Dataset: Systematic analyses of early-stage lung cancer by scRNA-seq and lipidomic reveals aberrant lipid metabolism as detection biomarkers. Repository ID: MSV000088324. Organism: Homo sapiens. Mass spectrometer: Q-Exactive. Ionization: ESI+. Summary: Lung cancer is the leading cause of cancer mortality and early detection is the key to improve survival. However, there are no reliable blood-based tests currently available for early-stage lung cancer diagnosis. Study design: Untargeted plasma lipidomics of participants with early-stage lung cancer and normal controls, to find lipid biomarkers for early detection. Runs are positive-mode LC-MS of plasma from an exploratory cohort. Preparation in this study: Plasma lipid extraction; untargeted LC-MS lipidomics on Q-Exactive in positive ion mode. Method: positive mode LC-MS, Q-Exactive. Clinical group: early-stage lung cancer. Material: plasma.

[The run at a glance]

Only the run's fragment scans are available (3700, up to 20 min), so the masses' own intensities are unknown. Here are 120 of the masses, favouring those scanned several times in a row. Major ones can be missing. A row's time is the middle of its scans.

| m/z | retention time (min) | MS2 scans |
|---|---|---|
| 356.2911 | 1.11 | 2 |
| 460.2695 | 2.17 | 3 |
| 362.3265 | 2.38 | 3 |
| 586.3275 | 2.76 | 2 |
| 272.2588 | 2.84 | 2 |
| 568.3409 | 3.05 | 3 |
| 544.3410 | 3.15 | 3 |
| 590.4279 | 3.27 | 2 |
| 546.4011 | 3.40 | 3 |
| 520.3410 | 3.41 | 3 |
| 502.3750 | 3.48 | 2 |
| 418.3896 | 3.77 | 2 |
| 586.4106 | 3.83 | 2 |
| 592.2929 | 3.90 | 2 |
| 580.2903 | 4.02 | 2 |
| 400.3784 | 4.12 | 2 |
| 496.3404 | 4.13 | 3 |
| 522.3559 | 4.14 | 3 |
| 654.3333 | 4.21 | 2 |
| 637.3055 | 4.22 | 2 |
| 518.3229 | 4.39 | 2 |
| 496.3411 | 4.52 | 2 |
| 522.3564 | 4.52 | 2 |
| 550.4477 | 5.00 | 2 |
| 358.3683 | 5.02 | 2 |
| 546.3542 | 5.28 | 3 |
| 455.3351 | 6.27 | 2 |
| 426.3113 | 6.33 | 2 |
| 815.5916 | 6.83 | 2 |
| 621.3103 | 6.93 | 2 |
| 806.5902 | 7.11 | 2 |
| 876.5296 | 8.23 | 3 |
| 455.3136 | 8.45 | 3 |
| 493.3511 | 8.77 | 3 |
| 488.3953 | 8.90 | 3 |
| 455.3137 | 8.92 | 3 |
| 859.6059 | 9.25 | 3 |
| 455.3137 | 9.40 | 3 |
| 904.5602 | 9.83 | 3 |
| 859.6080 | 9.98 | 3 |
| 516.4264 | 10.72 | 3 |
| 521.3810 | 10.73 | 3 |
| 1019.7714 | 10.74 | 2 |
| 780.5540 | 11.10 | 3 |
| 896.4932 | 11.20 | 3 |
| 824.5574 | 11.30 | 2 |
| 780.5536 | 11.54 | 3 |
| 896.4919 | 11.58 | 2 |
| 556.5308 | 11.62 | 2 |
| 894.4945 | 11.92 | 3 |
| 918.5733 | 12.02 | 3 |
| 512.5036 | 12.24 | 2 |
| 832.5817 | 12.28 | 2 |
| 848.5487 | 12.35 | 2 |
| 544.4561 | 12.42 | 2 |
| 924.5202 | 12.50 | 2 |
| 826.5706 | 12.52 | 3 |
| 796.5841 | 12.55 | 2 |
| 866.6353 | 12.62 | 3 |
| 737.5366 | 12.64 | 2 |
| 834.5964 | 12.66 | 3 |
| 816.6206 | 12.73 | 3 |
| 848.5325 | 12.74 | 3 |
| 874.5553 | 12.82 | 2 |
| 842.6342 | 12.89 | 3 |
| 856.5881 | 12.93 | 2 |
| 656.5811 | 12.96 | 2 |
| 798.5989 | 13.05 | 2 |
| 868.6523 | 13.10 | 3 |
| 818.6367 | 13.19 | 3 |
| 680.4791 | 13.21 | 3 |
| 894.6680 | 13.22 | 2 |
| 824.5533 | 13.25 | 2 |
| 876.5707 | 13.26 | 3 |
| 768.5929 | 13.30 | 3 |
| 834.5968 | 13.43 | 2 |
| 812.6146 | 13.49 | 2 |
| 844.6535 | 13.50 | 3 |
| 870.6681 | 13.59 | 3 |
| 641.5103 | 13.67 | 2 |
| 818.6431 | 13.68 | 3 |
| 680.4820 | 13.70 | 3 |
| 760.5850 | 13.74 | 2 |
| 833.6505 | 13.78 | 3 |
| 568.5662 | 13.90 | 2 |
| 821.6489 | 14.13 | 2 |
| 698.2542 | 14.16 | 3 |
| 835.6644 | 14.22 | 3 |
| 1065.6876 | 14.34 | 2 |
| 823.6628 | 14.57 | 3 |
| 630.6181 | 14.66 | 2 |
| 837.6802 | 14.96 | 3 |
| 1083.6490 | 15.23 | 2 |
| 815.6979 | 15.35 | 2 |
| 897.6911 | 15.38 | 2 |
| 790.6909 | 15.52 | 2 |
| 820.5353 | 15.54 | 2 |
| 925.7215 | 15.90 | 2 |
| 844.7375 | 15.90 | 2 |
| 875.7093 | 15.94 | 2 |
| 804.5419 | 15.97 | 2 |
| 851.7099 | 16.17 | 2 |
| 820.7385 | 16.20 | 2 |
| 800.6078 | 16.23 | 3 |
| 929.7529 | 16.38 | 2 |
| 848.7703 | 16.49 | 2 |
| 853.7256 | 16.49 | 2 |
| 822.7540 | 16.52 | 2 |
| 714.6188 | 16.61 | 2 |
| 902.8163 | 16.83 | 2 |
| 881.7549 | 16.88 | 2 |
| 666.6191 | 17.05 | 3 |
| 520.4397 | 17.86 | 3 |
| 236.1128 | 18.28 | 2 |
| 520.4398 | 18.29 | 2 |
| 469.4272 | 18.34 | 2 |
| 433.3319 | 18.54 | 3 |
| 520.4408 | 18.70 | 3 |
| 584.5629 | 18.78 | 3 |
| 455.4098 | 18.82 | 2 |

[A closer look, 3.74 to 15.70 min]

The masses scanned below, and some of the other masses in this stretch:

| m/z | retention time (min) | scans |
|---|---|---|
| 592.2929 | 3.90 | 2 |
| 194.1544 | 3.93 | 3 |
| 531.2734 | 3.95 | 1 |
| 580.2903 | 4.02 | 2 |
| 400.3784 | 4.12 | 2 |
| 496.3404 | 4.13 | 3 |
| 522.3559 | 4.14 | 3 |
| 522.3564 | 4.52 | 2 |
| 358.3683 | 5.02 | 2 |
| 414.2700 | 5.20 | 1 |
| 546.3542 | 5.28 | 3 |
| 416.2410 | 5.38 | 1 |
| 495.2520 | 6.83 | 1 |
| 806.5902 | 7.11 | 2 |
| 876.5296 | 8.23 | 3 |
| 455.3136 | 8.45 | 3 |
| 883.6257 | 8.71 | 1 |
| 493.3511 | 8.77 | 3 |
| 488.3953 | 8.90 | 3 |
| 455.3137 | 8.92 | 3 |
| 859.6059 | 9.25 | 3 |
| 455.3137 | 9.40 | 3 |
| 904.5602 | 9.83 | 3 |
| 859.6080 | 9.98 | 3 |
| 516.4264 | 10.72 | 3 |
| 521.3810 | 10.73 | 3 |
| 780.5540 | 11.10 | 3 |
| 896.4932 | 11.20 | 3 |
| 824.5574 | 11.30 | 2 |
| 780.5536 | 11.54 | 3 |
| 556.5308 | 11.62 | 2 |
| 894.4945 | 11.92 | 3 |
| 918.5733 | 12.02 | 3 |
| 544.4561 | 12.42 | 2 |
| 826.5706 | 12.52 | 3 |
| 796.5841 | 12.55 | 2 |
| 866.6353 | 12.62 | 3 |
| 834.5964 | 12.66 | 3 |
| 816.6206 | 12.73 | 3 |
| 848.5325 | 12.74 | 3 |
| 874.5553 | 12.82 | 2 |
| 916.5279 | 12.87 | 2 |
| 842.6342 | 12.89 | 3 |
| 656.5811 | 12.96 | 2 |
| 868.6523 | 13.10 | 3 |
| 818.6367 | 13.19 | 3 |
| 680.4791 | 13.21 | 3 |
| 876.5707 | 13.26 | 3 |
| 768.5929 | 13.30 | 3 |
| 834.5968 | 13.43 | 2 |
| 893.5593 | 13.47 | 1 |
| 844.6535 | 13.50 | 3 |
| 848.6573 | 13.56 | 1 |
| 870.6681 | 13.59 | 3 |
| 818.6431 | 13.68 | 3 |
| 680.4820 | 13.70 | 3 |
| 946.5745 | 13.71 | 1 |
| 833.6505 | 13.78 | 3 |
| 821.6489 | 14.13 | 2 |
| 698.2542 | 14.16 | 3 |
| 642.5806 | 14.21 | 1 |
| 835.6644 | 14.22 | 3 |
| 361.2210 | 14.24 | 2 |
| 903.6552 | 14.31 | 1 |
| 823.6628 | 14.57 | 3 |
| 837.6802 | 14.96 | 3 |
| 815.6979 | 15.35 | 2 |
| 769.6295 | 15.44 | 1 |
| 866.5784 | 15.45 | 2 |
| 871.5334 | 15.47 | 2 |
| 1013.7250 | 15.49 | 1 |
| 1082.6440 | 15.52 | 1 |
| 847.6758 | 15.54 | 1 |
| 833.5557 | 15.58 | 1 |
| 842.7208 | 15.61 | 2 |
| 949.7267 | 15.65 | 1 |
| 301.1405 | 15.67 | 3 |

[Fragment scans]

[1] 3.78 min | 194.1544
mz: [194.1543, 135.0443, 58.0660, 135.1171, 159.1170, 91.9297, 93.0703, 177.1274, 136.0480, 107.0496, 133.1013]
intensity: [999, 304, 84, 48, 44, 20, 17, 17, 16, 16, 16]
Ion C12H20NO+, likely [M+H]+ of C12H19NO; structure open.

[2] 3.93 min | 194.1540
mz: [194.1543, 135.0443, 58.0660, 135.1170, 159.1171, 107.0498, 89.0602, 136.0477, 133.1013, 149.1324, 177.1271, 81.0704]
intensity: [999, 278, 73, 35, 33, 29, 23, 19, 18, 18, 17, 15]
Ion C12H20NO+, likely [M+H]+ of C12H19NO; structure open.

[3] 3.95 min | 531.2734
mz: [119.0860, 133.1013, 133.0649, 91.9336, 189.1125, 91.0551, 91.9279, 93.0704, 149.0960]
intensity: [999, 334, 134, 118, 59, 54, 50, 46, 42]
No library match. No formula scored well. Low-mass fragments fit 133.1013 C10H13+, 119.0860 C9H11+, 91.0551 C7H7+.

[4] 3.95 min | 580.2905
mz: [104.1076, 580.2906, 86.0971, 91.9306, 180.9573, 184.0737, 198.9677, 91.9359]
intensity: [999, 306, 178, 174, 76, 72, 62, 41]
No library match. Tentative formulas, best first: C28H47NNaO8S+ 0.20. Low-mass fragments fit 104.1076 C5H14NO+, 86.0971 C5H12N+. Possible markers: 104.1076 (choline).

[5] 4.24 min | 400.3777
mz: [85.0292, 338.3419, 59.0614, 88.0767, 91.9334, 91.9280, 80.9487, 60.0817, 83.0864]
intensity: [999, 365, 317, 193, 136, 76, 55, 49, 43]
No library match. No formula scored well. Low-mass fragments fit 88.0767 C4H10NO+, 85.0292 C4H5O2+, 59.0614 C2H7N2+. Possible markers: 85.0292 (the acylcarnitine marker).

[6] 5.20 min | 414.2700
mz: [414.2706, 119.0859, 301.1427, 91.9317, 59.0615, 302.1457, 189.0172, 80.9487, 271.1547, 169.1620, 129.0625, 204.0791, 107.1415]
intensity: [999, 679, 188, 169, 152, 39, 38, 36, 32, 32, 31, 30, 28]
Ion formula probably C24H38NaO4+. The selected precursor is its M+1 isotope peak.

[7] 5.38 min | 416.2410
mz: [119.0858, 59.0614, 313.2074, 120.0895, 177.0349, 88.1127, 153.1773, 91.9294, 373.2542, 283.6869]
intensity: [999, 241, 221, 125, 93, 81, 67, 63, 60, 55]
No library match. No formula scored well. Low-mass fragments fit 119.0858 C9H11+, 88.1127 C5H14N+, 59.0614 C2H7N2+.

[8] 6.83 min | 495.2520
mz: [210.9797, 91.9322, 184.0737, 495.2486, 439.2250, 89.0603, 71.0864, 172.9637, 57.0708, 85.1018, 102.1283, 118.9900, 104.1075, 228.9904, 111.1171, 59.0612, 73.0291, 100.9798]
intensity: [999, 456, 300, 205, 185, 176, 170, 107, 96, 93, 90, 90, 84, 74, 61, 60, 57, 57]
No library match. No formula scored well. Low-mass fragments fit 111.1171 C8H15+, 104.1075 C5H14NO+, 102.1283 C6H16N+, 89.0603 C4H9O2+, 85.1018 C6H13+, 73.0291 C3H5O2+, 71.0864 C5H11+, 59.0612 C2H7N2+, 57.0708 C4H9+. Possible markers: 89.0603 (polyethylene glycol unit).

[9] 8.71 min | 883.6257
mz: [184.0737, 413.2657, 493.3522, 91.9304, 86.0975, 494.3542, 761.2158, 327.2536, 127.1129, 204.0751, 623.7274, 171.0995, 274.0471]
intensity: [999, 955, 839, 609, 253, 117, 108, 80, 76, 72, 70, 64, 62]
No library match. No formula scored well. Low-mass fragments fit 127.1129 C8H15O+, 86.0975 C5H12N+.

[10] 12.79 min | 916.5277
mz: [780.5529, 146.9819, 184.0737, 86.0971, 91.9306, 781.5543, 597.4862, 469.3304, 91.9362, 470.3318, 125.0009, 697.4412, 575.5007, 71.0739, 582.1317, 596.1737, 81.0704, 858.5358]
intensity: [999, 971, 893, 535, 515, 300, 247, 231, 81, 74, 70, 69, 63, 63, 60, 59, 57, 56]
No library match. No formula scored well. Low-mass fragments fit 86.0971 C5H12N+, 81.0704 C6H9+.

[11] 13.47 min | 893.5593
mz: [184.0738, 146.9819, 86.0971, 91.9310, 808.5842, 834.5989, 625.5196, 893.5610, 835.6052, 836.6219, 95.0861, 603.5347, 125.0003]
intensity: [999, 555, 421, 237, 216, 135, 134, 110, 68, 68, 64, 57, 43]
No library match. No formula scored well. Low-mass fragments fit 95.0861 C7H11+, 86.0971 C5H12N+.

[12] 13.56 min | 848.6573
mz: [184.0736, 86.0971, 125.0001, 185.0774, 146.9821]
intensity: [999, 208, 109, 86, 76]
Ion C50H91NO7P+, likely [M+H]+ of C50H90NO7P; structure open.
Annotated peaks: 184.0736: C5H15NO4P+; 125.0001: C2H6O4P+; 86.0971: C5H12N+

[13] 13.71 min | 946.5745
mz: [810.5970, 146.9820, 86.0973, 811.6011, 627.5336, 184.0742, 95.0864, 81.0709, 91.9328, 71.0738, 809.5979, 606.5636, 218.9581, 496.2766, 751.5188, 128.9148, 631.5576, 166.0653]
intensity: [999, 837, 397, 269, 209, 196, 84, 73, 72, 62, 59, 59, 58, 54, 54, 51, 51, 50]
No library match. No formula scored well. Low-mass fragments fit 95.0864 C7H11+, 86.0973 C5H12N+, 81.0709 C6H9+.

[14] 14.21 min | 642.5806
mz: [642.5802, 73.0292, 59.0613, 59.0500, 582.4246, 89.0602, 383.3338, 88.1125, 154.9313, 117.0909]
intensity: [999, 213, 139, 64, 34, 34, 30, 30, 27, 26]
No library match. No formula scored well. Low-mass fragments fit 89.0602 C4H9O2+, 88.1125 C5H14N+, 73.0292 C3H5O2+, 59.0613 C2H7N2+, 59.0500 C3H7O+. Possible markers: 89.0602 (polyethylene glycol unit).

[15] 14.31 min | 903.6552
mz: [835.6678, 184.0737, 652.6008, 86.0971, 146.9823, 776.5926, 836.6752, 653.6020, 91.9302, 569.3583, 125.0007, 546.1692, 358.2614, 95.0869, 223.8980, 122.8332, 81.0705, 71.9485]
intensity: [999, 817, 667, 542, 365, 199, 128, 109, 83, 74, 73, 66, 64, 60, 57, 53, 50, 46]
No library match. No formula scored well. Low-mass fragments fit 95.0869 C7H11+, 86.0971 C5H12N+.

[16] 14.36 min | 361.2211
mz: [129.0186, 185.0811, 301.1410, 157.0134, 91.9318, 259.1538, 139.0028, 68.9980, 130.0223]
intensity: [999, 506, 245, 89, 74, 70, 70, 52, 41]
[M+H]+ of C18H32O7; probably Tributyl citrate, CCCCOC(=O)CC(O)(CC(=O)OCCCC)C(=O)OCCCC or a near isomer.
Chance of each structure for C18H32O7 [M+H]+: Tributyl citrate, CCCCOC(=O)CC(O)(CC(=O)OCCCC)C(=O)OCCCC (0.40); tris(2-methylpropyl) 2-hydroxypropane-1,2,3-tricarboxylate, CC(C)COC(=O)CC(O)(CC(=O)OCC(C)C)C(=O)OCC(C)C (0.05); none of these (0.55)
Annotated peaks: 259.1538: C13H23O5+; 185.0811: C9H13O4+; 157.0134: C6H5O5+; 129.0186: C5H5O4+; 68.9980: C3HO2+

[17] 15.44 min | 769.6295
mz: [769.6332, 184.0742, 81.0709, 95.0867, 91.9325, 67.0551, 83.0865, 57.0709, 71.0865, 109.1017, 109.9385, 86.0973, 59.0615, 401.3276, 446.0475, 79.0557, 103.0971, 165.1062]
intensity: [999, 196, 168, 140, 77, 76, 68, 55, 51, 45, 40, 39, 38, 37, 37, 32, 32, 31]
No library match. No formula scored well. Low-mass fragments fit 109.1017 C8H13+, 103.0971 C3H11N4+, 95.0867 C7H11+, 86.0973 C5H12N+, 83.0865 C6H11+, 81.0709 C6H9+, 71.0865 C5H11+, 67.0551 C5H7+, 59.0615 C2H7N2+, 57.0709 C4H9+.

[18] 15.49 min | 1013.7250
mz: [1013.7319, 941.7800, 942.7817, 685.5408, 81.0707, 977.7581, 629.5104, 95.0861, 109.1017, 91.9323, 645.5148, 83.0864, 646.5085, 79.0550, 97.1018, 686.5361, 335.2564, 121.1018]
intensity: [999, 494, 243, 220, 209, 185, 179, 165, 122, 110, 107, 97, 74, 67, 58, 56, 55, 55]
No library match. No formula scored well. Low-mass fragments fit 121.1018 C9H13+, 109.1017 C8H13+, 97.1018 C7H13+, 95.0861 C7H11+, 83.0864 C6H11+, 81.0707 C6H9+, 79.0550 C6H7+.

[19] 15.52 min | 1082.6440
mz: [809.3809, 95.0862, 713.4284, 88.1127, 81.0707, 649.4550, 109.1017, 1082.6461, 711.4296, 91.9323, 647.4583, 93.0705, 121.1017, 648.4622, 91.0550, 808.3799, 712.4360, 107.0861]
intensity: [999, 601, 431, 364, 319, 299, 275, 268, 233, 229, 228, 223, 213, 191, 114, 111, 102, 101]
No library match. No formula scored well. Low-mass fragments fit 121.1017 C9H13+, 109.1017 C8H13+, 107.0861 C8H11+, 95.0862 C7H11+, 93.0705 C7H9+, 91.0550 C7H7+, 88.1127 C5H14N+, 81.0707 C6H9+.

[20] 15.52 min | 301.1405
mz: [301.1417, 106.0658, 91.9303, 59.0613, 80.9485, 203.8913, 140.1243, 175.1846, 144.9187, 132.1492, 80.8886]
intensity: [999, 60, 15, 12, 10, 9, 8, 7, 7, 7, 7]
Ion formula probably C16H22NaO4+. This scan alone may not settle the call.

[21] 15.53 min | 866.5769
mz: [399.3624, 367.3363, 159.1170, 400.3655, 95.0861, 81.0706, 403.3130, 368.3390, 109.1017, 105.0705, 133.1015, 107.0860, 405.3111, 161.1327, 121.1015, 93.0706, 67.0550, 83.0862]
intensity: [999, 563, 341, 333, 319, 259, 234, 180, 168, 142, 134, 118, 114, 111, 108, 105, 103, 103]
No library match. No formula scored well. Low-mass fragments fit 161.1327 C12H17+, 159.1170 C12H15+, 133.1015 C10H13+, 121.1015 C9H13+, 109.1017 C8H13+, 107.0860 C8H11+, 105.0705 C8H9+, 95.0861 C7H11+, 93.0706 C7H9+, 83.0862 C6H11+, 81.0706 C6H9+, 67.0550 C5H7+.

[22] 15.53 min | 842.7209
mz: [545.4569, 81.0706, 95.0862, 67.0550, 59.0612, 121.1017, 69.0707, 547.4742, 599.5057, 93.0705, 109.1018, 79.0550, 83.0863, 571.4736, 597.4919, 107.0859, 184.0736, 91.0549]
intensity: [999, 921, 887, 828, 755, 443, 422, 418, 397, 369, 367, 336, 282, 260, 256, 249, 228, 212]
triacylglycerol; TG 50:5; C53H92O6; [M+NH4]+. Sum composition; the individual chains are not resolved.
Annotated peaks: 599.5057: C39H67O4+; 597.4919: C39H65O4+; 571.4736: C37H63O4+; 547.4742: C35H63O4+; 545.4569: C35H61O4+; 121.1017: C9H13+; 109.1018: C8H13+; 107.0859: C8H11+; 95.0862: C7H11+; 93.0705: C7H9+; 91.0549: C7H7+; 83.0863: C6H11+; 81.0706: C6H9+; 79.0550: C6H7+; 69.0707: C5H9+; 67.0550: C5H7+

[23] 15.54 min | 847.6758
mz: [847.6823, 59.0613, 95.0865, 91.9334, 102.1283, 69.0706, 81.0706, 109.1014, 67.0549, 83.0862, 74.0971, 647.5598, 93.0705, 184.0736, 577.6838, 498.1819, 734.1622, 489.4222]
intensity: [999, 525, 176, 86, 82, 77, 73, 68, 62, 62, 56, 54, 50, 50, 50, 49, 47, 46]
Appears at about the same time as scan 22, and together they fit one molecule, C53H92O6, as [M+NH4]+ there and [M+Na]+ here. The ion is then C53H92NaO6+.

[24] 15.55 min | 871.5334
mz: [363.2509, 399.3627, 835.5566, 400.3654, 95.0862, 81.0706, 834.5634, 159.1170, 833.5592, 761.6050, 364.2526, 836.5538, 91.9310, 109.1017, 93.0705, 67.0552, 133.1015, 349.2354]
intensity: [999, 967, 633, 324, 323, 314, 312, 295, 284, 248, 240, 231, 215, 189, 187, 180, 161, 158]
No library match. No formula scored well. Neutral losses: HCl to 835.5566. Low-mass fragments fit 159.1170 C12H15+, 133.1015 C10H13+, 109.1017 C8H13+, 95.0862 C7H11+, 93.0705 C7H9+, 81.0706 C6H9+, 67.0552 C5H7+.

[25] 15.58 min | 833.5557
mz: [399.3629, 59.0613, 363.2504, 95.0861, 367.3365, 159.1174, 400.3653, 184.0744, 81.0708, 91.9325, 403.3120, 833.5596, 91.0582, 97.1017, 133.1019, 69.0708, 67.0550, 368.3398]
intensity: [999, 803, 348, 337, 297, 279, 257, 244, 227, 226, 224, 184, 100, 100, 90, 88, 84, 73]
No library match. No formula scored well. Low-mass fragments fit 159.1174 C12H15+, 133.1019 C10H13+, 97.1017 C7H13+, 95.0861 C7H11+, 81.0708 C6H9+, 69.0708 C5H9+, 67.0550 C5H7+, 59.0613 C2H7N2+.

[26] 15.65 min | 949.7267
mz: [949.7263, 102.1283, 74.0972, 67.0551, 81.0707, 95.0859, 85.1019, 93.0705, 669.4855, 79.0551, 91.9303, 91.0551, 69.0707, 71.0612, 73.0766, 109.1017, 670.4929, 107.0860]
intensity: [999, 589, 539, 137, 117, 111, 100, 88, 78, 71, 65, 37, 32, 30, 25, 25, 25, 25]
Ion formula probably C61H98NaO6+. This scan alone may not settle the call.

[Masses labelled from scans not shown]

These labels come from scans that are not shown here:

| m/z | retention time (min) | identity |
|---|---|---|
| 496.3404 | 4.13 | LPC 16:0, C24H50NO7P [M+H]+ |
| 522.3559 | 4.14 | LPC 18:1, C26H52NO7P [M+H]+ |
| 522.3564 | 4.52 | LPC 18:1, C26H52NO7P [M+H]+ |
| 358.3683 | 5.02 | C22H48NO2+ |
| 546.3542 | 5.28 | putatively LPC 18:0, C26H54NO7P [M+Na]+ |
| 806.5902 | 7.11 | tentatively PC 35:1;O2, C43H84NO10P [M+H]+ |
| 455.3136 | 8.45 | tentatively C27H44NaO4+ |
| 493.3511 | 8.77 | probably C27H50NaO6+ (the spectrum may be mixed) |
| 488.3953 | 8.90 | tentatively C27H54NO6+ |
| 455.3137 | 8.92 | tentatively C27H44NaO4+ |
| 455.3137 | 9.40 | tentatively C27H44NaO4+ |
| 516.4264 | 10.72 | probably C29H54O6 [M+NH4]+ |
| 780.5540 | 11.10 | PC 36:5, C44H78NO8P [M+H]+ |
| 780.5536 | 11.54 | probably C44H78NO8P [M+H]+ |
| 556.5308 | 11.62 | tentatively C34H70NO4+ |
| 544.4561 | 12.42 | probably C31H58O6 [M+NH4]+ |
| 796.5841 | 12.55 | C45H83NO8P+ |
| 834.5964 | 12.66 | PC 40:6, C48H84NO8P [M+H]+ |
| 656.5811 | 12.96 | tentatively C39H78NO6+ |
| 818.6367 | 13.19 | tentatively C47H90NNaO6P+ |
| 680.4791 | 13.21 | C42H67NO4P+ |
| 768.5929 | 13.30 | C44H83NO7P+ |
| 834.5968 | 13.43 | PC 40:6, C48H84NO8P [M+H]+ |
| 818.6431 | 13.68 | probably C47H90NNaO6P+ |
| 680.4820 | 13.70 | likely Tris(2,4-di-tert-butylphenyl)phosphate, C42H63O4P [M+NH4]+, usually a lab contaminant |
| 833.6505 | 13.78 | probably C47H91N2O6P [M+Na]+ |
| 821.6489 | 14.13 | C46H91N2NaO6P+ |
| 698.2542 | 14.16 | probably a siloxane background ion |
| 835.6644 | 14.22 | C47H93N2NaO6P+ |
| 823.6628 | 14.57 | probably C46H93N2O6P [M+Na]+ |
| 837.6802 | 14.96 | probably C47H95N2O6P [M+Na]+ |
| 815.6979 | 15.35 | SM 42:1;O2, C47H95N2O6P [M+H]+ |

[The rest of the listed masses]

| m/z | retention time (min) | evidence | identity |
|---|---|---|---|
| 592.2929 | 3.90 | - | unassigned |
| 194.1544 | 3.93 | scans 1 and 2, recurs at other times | probably C12H19NO [M+H]+ (perhaps background, or a peak's tail) |
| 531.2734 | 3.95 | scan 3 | unassigned |
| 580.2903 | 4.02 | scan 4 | unassigned |
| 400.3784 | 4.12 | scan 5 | unassigned |
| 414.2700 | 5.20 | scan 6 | perhaps an isotope peak of C24H38NaO4+ |
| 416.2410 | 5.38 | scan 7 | unassigned |
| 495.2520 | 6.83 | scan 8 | unassigned |
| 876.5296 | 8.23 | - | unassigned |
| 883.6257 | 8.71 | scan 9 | unassigned |
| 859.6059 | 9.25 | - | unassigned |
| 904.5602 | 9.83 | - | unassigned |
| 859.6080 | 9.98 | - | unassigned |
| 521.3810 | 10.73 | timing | probably [M+Na]+ of the molecule that gives 516.4264 (C29H54O6) |
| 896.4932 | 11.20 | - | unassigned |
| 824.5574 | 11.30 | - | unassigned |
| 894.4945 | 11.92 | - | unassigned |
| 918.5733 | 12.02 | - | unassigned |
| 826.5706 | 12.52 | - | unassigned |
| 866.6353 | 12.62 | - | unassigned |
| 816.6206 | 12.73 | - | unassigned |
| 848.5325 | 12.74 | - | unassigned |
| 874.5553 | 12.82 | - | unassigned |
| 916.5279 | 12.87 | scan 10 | unassigned |
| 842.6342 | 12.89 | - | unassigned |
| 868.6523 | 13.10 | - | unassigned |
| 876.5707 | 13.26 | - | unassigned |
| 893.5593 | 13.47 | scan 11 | unassigned |
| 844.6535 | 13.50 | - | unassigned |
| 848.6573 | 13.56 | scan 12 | probably C50H90NO7P [M+H]+ |
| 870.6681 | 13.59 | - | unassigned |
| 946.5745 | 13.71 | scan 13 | unassigned |
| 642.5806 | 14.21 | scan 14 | unassigned |
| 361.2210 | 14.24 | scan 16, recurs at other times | likely Tributyl citrate or an isomer, C18H32O7 [M+H]+, usually a lab contaminant (perhaps background, or a peak's tail) |
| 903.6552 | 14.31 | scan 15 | unassigned |
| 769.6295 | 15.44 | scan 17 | unassigned |
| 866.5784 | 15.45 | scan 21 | unassigned |
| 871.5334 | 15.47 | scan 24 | unassigned |
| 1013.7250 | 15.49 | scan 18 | unassigned |
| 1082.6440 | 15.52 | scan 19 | unassigned |
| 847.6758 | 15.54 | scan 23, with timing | probably [M+Na]+ of the molecule that gives 842.7208 (TG 50:5) |
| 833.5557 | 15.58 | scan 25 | unassigned |
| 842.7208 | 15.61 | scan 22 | TG 50:5, C53H92O6 [M+NH4]+ |
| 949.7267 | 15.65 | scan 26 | tentatively C61H98NaO6+ |
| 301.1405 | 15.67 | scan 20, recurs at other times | tentatively C16H22NaO4+ (perhaps background, or a peak's tail) |

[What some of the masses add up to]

- At 10.72 min, 2 masses probably come from one molecule, C29H54O6: 516.4264 [M+NH4]+ and 521.3810 [M+Na]+.
- At 15.61 min, 2 masses probably come from one molecule, TG 50:5 (C53H92O6): 842.7208 [M+NH4]+ and 847.6758 [M+Na]+.